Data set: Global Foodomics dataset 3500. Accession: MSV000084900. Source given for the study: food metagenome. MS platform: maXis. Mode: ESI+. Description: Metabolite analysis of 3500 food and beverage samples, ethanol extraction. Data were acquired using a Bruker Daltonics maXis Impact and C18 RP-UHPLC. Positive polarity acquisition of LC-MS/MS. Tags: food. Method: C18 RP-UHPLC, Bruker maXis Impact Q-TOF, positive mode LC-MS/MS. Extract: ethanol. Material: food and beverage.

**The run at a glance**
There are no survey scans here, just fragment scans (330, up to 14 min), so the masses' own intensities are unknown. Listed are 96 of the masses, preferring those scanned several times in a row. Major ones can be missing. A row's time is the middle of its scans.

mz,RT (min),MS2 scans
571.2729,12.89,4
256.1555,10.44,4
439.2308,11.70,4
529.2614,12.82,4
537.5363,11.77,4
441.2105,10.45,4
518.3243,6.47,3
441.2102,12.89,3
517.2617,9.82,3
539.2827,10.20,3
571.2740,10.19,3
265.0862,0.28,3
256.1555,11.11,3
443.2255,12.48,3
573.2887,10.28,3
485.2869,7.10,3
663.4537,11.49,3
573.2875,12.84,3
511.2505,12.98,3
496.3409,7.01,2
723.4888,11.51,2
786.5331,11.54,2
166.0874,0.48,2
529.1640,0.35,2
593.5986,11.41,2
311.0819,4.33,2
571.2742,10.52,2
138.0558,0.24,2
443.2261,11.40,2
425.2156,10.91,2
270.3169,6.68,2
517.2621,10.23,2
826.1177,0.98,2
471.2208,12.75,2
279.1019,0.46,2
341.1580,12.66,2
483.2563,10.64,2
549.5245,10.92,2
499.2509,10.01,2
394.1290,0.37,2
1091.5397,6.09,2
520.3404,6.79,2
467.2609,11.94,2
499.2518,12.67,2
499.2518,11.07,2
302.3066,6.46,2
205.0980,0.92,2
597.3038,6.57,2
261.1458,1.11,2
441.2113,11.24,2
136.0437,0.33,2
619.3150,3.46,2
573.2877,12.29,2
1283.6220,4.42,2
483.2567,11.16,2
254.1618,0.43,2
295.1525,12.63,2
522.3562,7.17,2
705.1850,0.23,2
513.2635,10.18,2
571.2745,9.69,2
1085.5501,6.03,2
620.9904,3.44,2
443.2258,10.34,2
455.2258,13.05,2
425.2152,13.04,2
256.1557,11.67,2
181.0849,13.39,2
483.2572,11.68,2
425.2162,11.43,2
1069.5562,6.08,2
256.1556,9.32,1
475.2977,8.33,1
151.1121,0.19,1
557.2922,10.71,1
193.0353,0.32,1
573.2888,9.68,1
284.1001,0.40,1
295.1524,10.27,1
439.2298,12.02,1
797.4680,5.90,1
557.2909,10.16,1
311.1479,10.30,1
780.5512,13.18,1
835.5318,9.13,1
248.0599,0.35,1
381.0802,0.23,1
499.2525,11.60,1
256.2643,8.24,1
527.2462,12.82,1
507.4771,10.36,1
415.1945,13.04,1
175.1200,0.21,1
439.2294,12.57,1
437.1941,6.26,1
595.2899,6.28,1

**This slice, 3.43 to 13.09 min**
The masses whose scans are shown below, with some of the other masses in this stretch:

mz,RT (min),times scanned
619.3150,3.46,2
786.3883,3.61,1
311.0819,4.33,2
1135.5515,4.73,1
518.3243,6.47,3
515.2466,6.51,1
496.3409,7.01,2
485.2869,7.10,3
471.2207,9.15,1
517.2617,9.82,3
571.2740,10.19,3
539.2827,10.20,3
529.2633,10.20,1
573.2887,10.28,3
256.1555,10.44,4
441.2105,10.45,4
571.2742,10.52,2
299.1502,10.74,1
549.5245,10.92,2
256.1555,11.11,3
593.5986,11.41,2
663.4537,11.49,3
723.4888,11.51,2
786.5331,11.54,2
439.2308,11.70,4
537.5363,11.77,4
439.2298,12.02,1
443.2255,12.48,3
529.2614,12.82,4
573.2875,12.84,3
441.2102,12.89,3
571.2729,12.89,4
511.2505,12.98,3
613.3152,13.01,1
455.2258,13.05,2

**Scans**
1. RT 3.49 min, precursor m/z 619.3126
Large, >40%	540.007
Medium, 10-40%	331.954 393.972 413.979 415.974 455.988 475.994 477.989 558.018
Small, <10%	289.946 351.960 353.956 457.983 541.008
Ion formula probably C27H44N6NaO9+. Another ion of the same compound would help confirm this. Some main peaks are unassigned, so the spectrum may be mixed.

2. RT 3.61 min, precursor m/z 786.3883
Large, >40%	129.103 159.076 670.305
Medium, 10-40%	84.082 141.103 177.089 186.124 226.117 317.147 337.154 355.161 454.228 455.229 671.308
Ion formula probably C38H60NO16+. Another ion of the same compound would help confirm this.
Assigned peaks: 84.082 C5H10N+ | 317.147 C11H25O10+ | 337.154 C14H25O9+ | 355.161 C14H27O10+ | 455.229 C23H35O9+

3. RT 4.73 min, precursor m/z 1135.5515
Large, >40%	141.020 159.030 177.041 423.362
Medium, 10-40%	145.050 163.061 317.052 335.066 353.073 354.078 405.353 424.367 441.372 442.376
Ion C54H87O25+, likely [M+H]+ of C54H86O25; structure open. Likely class: Prenol lipids.
Assigned peaks: 141.020 C6H5O4+ | 145.050 C6H9O4+ | 159.030 C6H7O5+ | 163.061 C6H11O5+ | 177.041 C6H9O6+ | 317.052 C12H13O10+ | 335.066 C12H15O11+ | 353.073 C12H17O12+ | 405.353 C30H45+

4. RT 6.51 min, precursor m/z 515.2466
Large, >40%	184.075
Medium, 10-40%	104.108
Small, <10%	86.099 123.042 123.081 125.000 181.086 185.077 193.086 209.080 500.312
Small ions: 104.108 C5H14NO+, 86.099 C5H12N+. Possible markers: 104.108 (choline). Formula: undetermined. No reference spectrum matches.

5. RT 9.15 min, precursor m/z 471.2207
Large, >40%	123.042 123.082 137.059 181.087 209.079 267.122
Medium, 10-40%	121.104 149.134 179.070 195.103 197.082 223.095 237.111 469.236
Small ions: 149.134 C11H17+, 121.104 C9H13+. Candidate ion formulas, none certain: C21H36NaO10+ 0.10. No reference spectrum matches.

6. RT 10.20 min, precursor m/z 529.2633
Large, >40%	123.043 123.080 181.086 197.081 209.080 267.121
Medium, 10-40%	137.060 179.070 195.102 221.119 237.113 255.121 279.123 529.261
Formula: undetermined. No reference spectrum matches.

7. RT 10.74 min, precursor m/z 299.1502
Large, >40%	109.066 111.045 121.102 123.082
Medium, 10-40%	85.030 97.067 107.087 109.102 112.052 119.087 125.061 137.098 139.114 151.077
Ion formula probably C15H23O6+.
Assigned peaks: 85.030 C4H5O2+ | 97.067 C6H9O+ | 107.087 C8H11+ loss of C7H12O6 | 109.066 C7H9O+ loss of C8H14O5 | 109.102 C8H13+ loss of C7H10O6 | 111.045 C6H7O2+ loss of C9H16O4 | 119.087 C9H11+ loss of C6H12O6 | 121.102 C9H13+ loss of C6H10O6 | 125.061 C7H9O2+ loss of C8H14O4 | 139.114 C9H15O+ loss of C6H8O5 | 151.077 C9H11O2+ loss of C6H12O4

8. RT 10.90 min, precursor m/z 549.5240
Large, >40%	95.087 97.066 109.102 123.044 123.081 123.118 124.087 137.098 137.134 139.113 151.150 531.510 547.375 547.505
Small ions: 151.150 C11H19+, 123.118 C9H15+, 95.087 C7H11+. Formula: undetermined. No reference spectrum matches.

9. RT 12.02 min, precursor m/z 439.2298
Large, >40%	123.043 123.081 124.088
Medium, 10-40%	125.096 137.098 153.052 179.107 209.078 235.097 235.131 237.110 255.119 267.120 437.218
Formula: undetermined. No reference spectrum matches.

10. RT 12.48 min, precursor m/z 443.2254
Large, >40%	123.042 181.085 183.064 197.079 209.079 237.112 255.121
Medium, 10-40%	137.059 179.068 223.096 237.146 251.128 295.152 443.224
Ion formula probably C20H36NaO9+. Another ion of the same compound would help confirm this.
Assigned peaks: 181.085 C8H14NaO3+ | 223.096 C10H16NaO4+ | 251.128 C12H20NaO4+ loss of C8H16O5 | 295.152 C14H24NaO5+ loss of C6H12O4

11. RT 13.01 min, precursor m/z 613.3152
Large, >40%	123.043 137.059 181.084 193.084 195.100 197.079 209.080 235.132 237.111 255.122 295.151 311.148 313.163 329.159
Candidate ion formulas, none certain: C36H46NaO7+ 0.08. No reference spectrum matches.

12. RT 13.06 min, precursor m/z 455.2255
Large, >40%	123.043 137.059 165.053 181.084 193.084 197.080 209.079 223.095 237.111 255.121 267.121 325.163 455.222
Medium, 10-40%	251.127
Ion formula probably C21H36NaO9+. This scan alone may not settle the call.
Assigned peaks: 165.053 C7H10NaO3+ | 181.084 C8H14NaO3+ | 193.084 C9H14NaO3+ | 223.095 C10H16NaO4+ | 251.127 C12H20NaO4+ | 325.163 C15H26NaO6+ loss of C6H10O3

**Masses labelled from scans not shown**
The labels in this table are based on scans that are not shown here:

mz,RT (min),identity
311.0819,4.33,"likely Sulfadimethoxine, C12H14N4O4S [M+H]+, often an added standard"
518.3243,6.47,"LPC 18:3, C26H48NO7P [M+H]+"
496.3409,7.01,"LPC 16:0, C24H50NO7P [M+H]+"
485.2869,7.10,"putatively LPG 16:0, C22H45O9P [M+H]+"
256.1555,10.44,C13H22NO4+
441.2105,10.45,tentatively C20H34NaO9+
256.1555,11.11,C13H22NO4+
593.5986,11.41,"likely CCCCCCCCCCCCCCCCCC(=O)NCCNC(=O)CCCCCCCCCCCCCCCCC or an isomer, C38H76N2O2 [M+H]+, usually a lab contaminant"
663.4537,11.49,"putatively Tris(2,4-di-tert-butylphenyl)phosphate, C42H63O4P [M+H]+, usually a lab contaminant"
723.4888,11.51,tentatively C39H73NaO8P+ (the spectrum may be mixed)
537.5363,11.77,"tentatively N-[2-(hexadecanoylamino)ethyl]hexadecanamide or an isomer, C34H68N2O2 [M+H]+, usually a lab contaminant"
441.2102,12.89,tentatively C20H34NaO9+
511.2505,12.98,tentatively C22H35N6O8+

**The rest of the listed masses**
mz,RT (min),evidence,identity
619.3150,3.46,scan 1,tentatively C27H44N6NaO9+ (the spectrum may be mixed)
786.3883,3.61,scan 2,tentatively C38H60NO16+
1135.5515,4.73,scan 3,probably C54H86O25 [M+H]+
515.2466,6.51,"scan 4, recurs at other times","not assigned (perhaps background, or a peak's tail)"
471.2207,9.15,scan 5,not assigned
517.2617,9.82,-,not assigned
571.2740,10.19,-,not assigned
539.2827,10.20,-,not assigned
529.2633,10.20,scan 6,not assigned
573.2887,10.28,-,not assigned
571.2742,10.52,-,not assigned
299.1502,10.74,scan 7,tentatively C15H23O6+
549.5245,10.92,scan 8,not assigned
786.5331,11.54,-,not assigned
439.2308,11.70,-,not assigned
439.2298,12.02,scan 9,not assigned
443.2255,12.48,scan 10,tentatively C20H36NaO9+
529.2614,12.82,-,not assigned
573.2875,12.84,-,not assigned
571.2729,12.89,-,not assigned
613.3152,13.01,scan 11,not assigned
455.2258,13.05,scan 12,tentatively C21H36NaO9+